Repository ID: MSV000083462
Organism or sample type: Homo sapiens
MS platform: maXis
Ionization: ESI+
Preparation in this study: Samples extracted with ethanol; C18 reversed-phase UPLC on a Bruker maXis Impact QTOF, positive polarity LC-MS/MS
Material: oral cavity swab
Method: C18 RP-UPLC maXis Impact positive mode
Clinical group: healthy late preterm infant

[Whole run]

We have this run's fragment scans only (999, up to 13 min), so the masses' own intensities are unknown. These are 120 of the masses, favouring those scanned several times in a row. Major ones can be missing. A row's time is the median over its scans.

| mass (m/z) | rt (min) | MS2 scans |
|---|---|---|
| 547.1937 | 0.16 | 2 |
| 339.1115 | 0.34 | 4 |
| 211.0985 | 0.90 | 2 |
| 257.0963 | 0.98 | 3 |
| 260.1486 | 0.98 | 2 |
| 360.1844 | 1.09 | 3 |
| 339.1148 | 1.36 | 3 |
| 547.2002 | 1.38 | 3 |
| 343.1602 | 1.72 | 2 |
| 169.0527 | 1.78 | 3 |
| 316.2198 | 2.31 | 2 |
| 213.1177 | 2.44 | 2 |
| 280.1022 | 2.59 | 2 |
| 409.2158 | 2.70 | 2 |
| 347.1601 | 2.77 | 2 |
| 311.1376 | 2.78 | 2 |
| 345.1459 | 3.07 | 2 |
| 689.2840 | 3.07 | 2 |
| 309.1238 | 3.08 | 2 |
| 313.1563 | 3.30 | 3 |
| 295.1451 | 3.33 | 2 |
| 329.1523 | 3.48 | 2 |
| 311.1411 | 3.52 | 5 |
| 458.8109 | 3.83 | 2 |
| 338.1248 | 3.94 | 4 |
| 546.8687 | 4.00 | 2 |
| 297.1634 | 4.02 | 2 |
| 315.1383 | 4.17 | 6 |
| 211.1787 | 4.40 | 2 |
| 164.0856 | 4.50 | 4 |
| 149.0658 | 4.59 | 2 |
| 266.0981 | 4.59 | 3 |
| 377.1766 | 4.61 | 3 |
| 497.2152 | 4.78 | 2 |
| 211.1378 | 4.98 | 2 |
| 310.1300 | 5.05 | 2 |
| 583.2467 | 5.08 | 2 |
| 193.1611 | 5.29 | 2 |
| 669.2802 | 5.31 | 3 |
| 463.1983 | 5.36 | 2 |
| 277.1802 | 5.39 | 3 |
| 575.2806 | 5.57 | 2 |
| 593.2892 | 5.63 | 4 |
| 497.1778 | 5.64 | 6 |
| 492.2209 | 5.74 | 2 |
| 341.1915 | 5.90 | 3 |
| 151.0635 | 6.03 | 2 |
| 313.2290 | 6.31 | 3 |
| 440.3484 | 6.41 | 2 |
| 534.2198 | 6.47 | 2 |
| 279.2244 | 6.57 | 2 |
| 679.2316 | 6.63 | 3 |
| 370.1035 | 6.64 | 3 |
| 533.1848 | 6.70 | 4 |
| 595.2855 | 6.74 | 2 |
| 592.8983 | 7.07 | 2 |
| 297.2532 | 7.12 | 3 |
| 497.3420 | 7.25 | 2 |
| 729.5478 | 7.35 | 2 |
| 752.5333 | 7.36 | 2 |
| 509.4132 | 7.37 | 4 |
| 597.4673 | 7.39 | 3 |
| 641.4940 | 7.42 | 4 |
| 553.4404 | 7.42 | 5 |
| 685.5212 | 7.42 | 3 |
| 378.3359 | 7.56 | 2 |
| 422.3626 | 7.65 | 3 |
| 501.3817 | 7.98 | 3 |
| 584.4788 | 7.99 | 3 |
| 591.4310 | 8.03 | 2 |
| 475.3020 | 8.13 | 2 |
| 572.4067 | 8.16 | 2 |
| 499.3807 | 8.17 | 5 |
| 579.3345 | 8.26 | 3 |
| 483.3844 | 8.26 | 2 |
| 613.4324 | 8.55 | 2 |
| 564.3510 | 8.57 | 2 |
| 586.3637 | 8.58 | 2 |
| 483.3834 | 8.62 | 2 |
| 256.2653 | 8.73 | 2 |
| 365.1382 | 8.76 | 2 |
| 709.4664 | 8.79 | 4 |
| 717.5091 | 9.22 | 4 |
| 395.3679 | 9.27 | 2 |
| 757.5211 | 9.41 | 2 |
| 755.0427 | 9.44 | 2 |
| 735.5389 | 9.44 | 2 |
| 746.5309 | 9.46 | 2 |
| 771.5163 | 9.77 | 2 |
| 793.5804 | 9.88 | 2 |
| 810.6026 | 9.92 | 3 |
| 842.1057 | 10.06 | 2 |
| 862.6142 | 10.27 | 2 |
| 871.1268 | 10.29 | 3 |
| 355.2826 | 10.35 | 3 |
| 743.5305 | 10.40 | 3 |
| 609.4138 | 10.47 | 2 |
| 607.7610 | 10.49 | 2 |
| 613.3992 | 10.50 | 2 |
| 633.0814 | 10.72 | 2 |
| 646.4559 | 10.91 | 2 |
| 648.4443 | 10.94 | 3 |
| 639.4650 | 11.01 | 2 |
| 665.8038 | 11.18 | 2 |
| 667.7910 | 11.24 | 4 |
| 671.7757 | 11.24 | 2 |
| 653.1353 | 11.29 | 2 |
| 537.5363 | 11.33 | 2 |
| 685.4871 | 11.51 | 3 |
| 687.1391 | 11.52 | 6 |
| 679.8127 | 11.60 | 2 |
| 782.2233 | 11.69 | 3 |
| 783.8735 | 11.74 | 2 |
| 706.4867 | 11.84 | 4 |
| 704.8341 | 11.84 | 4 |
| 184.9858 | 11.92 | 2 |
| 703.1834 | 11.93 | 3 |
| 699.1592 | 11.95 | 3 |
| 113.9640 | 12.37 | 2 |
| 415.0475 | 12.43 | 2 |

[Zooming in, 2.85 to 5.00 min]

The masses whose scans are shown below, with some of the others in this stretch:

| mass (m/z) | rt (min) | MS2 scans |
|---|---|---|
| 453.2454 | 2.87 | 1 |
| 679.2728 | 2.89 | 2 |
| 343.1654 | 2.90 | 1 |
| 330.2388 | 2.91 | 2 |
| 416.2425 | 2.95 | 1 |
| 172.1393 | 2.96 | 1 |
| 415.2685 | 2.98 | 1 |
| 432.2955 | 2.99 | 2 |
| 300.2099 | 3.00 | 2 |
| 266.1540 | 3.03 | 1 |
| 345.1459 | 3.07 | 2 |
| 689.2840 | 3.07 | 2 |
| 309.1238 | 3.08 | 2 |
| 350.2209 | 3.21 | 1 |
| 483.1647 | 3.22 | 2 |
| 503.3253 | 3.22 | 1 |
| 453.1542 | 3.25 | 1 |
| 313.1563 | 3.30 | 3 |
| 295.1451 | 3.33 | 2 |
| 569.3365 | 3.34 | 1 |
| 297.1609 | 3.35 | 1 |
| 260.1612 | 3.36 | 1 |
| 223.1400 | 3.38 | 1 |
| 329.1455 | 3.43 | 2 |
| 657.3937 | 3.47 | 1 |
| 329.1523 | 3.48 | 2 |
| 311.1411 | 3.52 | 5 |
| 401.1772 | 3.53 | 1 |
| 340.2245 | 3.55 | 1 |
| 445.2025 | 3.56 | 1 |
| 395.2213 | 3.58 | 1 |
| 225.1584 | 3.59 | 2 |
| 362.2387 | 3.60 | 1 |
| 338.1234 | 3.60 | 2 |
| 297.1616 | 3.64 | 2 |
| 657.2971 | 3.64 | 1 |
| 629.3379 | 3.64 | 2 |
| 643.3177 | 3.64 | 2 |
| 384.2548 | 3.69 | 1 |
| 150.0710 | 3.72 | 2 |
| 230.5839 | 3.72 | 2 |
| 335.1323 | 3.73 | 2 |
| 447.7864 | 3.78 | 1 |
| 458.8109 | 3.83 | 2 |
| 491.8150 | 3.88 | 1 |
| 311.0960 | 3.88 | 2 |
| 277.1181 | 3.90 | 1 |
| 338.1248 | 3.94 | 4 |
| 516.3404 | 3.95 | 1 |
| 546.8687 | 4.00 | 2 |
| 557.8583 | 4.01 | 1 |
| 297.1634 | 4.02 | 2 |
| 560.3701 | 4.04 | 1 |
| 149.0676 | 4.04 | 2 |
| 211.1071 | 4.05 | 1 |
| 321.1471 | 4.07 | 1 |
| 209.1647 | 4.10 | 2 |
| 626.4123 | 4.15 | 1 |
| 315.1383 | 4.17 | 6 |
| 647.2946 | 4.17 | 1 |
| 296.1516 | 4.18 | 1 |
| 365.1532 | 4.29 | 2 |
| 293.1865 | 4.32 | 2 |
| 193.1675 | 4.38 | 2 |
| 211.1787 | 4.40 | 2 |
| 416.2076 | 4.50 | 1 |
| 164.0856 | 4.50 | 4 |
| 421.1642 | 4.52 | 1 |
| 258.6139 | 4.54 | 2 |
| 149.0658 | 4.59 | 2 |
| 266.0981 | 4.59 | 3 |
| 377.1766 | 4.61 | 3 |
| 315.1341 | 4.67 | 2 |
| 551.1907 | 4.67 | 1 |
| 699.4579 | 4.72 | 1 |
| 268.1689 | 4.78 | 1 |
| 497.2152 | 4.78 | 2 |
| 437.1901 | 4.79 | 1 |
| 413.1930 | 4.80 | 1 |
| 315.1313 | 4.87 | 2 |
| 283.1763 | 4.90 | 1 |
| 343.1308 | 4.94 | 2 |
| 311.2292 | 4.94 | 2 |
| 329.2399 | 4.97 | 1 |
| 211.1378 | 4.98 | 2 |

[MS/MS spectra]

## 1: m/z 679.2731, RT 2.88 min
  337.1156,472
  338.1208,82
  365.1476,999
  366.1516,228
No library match. Formula candidates: C37H43O12+ 0.13.

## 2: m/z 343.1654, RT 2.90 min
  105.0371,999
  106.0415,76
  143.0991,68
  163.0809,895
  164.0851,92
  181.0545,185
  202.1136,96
Tentative composition C19H23N2O4+. A better scan would help confirm this. Much of the strong signal is not assigned to this ion.

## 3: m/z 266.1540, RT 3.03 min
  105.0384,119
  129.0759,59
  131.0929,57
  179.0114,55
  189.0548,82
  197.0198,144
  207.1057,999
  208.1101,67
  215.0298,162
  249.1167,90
The ion is C16H21NNaO+. Another ion of the same compound would help confirm this. Much of the strong signal is not assigned to this ion.

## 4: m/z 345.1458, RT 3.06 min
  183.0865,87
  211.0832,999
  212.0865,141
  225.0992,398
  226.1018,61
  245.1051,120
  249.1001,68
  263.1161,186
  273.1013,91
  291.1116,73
Tentative composition C16H22N2NaO5+. Another ion of the same compound would help confirm this. Estimated probability 0.65.
Annotated peaks:
- 211.0832 C11H12N2NaO+
- 225.0992 C12H14N2NaO+

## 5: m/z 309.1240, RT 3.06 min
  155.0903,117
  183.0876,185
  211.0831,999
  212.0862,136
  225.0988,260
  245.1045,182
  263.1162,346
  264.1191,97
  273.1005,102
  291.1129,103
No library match. Formula: undetermined. Mass differences fit H2O to 291.1129, 2 H2O to 273.1005, CH2O2 to 263.1162.

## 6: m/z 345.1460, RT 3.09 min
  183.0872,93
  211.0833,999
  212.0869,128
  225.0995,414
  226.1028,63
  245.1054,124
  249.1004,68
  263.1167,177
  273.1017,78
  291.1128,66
Tentative composition C16H22N2NaO5+. Another ion of the same compound would help confirm this. Estimated probability 0.76.
Annotated peaks:
- 211.0833 C11H12N2NaO+
- 225.0995 C12H14N2NaO+

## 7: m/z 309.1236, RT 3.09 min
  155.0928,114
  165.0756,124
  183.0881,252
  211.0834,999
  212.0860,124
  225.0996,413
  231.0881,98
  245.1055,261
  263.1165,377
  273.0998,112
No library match. Formula: undetermined. Mass differences fit CH2O2 to 263.1165, CH2O2 + H2O to 245.1055.

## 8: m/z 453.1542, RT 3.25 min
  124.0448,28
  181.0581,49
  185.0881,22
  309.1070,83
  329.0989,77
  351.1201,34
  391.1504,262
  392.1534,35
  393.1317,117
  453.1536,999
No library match. Formula: undetermined. Mass differences fit C2H4O2 to 393.1317.

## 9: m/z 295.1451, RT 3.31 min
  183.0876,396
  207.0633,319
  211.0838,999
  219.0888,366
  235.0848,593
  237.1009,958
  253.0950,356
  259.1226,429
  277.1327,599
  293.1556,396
Tentative composition C18H19N2O2+. Much of the strong signal is not assigned to this ion.

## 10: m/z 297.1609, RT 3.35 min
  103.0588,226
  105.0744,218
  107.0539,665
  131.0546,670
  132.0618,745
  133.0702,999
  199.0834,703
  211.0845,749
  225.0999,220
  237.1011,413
Tentative composition C18H21N2O2+. A better scan would help confirm this. Much of the strong signal is not assigned to this ion.

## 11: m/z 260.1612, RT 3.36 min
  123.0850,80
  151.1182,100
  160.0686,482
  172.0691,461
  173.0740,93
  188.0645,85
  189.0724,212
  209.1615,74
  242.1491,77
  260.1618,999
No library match. Formula: undetermined. Mass differences fit H2O to 242.1491.

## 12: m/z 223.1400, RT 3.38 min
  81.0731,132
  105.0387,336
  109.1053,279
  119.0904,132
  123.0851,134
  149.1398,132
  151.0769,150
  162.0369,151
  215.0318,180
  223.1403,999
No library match. Formula: undetermined. Mass differences fit C2H2O3 to 149.1398. By mass alone: 149.1398 C5H17N4O+.

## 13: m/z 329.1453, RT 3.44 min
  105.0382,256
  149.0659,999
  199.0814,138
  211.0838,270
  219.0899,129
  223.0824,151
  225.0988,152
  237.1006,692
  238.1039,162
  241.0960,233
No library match. Formula candidates: C13H21N4O6+ 0.15.

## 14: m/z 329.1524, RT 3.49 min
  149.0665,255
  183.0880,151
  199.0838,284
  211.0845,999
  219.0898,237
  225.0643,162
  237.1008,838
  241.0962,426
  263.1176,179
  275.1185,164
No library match. Formula: undetermined. Mass differences fit 3 H2O to 275.1185.

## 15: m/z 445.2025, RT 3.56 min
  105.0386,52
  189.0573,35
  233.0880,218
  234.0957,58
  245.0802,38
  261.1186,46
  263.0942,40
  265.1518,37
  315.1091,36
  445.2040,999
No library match. Formula: undetermined.

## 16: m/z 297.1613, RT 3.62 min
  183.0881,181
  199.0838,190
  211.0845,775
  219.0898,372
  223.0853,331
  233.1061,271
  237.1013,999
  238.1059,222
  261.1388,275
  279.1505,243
Tentative composition C18H21N2O2+. A better scan would help confirm this. Estimated probability 0.65.
Annotated peaks:
- 211.0845 C13H11N2O+
- 219.0898 C15H11N2+
- 223.0853 C14H11N2O+
- 233.1061 C16H13N2+
- 237.1013 C15H13N2O+
- 261.1388 C18H17N2+
- 279.1505 C18H19N2O+

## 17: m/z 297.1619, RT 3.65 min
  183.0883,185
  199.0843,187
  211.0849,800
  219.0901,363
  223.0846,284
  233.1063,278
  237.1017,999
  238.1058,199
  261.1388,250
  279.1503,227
Tentative composition C18H21N2O2+. A better scan would help confirm this. Estimated probability 0.60.
Annotated peaks:
- 211.0849 C13H11N2O+
- 219.0901 C15H11N2+
- 223.0846 C14H11N2O+
- 233.1063 C16H13N2+
- 237.1017 C15H13N2O+
- 261.1388 C18H17N2+
- 279.1503 C18H19N2O+

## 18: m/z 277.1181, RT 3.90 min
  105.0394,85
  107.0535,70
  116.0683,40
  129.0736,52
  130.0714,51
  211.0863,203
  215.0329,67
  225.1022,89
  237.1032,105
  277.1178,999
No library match. Formula: undetermined.

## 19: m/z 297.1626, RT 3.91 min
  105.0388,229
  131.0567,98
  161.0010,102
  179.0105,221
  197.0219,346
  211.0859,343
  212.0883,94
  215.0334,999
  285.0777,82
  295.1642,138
Tentative composition C18H21N2O2+. A better scan would help confirm this. Much of the strong signal is not assigned to this ion.

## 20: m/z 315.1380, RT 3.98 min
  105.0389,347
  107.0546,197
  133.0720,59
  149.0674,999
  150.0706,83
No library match. Formula candidates: C14H23N2O4S+ 0.15.

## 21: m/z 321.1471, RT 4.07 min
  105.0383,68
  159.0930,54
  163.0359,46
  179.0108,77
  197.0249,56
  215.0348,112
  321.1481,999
Tentative composition C16H26KO4+. Another ion of the same compound would help confirm this.

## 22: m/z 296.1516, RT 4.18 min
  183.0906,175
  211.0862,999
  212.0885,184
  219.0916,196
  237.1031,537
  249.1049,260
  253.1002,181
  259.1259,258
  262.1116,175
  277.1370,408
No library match. Formula candidates: C12H26NO5S+ 0.11.

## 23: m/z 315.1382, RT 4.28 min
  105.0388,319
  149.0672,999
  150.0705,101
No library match. Formula candidates: C14H23N2O4S+ 0.09.

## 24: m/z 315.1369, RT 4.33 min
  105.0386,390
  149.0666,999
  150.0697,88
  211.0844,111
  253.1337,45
Tentative composition C17H19N2O4+. A better scan would help confirm this. Estimated probability 0.68.
Annotated peaks:
- 253.1337 C16H17N2O+

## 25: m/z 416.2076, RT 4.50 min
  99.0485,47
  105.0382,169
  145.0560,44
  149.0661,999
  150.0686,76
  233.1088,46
Tentative composition C23H30NO6+. Another ion of the same compound would help confirm this. Much of the strong signal is not assigned to this ion.

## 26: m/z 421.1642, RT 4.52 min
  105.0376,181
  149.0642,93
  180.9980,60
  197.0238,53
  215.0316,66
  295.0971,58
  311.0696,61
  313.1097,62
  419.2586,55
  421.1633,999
Tentative composition C23H26NaO6+. Another ion of the same compound would help confirm this.

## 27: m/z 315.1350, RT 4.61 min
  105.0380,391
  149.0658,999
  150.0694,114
Tentative composition C17H19N2O4+. A better scan would help confirm this. Much of the strong signal is not assigned to this ion.

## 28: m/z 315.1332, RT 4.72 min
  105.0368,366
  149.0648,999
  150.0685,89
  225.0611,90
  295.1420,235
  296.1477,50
Tentative composition C17H19N2O4+. A better scan would help confirm this. Much of the strong signal is not assigned to this ion.

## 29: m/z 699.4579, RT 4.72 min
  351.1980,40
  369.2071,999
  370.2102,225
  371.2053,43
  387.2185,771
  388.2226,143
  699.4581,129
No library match. Formula candidates: C38H68O9P+ 0.14.

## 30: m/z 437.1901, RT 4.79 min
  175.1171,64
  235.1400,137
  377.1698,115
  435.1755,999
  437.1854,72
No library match. Formula candidates: C25H29N2O3S+ 0.17. Mass differences fit C2H4O2 to 377.1698.

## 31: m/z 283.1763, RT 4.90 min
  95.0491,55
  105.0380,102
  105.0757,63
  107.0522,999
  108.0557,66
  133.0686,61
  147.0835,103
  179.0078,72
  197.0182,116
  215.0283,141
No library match. Formula candidates: C16H27O2S+ 0.19.

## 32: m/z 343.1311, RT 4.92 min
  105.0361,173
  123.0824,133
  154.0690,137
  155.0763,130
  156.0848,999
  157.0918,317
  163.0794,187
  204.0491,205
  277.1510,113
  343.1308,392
Tentative composition C13H24N2NaO5S+. The call may need more than this one scan. Estimated probability 0.62.
Annotated peaks:
- 105.0361 C4H9OS+
- 123.0824 C8H11O+
- 154.0690 C8H12NS+
- 156.0848 C8H14NS+
- 163.0794 C7H15O2S+
- 204.0491 C11H10NOS+
- 277.1510 C13H22N2NaO3+
- 343.1308 C13H24N2NaO5S+ precursor

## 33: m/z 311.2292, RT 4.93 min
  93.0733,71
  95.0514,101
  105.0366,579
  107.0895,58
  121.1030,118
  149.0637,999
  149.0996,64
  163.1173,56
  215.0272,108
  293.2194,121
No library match. Formula: undetermined. Mass differences fit H2O to 293.2194. By mass alone: 121.1030 C9H13+.

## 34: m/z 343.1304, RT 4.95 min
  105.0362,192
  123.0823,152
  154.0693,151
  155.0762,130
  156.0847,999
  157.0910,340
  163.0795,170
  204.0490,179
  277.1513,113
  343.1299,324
Tentative composition C13H24N2NaO5S+. The call may need more than this one scan. Estimated probability 0.61.
Annotated peaks:
- 105.0362 C4H9OS+
- 123.0823 C8H11O+
- 154.0693 C8H12NS+
- 156.0847 C8H14NS+
- 163.0795 C7H15O2S+
- 204.0490 C11H10NOS+
- 277.1513 C13H22N2NaO3+
- 343.1299 C13H24N2NaO5S+ precursor

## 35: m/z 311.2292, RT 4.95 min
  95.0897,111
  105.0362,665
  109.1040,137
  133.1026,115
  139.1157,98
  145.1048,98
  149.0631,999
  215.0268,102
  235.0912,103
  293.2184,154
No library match. Formula: undetermined. Mass differences fit H2O to 293.2184.

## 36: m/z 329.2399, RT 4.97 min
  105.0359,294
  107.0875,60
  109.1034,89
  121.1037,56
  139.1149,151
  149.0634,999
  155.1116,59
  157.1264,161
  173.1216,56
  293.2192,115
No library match. Formula: undetermined. Mass differences fit 2 H2O to 293.2192. By mass alone: 107.0875 C8H11+.

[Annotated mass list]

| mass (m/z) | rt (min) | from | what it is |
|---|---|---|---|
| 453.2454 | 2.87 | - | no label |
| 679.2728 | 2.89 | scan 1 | no label |
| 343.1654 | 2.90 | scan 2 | tentatively C19H23N2O4+ (the spectrum may be mixed) |
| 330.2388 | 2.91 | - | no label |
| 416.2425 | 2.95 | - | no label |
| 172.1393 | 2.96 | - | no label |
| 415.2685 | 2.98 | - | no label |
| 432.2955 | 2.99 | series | probably an ethoxylated polymer, one of a series 44.026 Da apart in neutral mass |
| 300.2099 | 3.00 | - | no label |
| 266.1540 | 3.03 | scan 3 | probably C16H21NNaO+ (the spectrum may be mixed) |
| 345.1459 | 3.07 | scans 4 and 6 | tentatively C16H22N2NaO5+ |
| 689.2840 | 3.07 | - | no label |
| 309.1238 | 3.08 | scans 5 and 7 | no label |
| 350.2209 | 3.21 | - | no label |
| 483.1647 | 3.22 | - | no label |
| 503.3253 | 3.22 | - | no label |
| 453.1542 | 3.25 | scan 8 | no label |
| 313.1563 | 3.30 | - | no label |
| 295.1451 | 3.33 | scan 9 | tentatively C18H19N2O2+ (the spectrum may be mixed) |
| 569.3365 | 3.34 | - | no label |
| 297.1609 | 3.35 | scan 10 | tentatively C18H21N2O2+ (the spectrum may be mixed) |
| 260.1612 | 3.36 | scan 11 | no label |
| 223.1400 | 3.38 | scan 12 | no label |
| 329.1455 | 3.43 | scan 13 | no label |
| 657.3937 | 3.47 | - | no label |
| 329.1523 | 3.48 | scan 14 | no label |
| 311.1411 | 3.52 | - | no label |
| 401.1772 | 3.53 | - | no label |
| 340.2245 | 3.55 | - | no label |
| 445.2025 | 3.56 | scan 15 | no label |
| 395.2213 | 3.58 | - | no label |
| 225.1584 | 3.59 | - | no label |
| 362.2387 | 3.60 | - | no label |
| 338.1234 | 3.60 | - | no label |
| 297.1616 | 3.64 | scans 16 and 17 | tentatively C18H21N2O2+ |
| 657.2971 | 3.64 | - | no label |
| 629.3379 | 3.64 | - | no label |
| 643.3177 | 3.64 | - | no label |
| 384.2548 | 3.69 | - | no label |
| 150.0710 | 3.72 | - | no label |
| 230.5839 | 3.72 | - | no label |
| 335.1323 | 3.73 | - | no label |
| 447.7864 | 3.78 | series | probably an ethoxylated polymer, one of a series 44.026 Da apart in neutral mass |
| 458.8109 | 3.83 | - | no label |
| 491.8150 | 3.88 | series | probably an ethoxylated polymer, one of a series 44.026 Da apart in neutral mass |
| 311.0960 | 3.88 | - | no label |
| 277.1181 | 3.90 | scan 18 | no label |
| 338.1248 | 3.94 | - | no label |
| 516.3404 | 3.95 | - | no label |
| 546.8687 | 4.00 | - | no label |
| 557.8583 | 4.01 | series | probably an ethoxylated polymer, one of a series 44.026 Da apart in neutral mass |
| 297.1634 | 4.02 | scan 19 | tentatively C18H21N2O2+ (the spectrum may be mixed) |
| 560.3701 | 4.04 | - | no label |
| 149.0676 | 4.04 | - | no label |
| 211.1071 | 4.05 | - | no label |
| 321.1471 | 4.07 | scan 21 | tentatively C16H26KO4+ |
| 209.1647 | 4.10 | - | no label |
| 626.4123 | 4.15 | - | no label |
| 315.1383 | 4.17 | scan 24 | tentatively C17H19N2O4+ |
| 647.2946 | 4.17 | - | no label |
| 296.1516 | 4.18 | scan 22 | no label |
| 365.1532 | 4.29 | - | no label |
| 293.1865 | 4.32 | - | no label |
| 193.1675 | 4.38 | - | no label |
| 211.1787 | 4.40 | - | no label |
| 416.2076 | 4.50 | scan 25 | tentatively C23H30NO6+ (the spectrum may be mixed) |
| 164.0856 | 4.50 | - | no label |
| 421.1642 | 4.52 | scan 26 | tentatively C23H26NaO6+ |
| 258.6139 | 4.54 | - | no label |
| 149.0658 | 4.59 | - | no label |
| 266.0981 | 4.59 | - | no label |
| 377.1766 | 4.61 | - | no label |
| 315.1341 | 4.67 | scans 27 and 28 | tentatively C17H19N2O4+ (the spectrum may be mixed) |
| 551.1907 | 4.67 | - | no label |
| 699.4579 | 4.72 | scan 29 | no label |
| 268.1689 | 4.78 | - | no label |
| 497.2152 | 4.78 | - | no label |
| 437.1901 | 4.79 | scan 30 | no label |
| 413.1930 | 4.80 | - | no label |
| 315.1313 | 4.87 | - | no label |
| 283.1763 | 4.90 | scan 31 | no label |
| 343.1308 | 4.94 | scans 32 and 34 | tentatively C13H24N2NaO5S+ |
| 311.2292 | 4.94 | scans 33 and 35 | no label |
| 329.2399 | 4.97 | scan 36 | no label |
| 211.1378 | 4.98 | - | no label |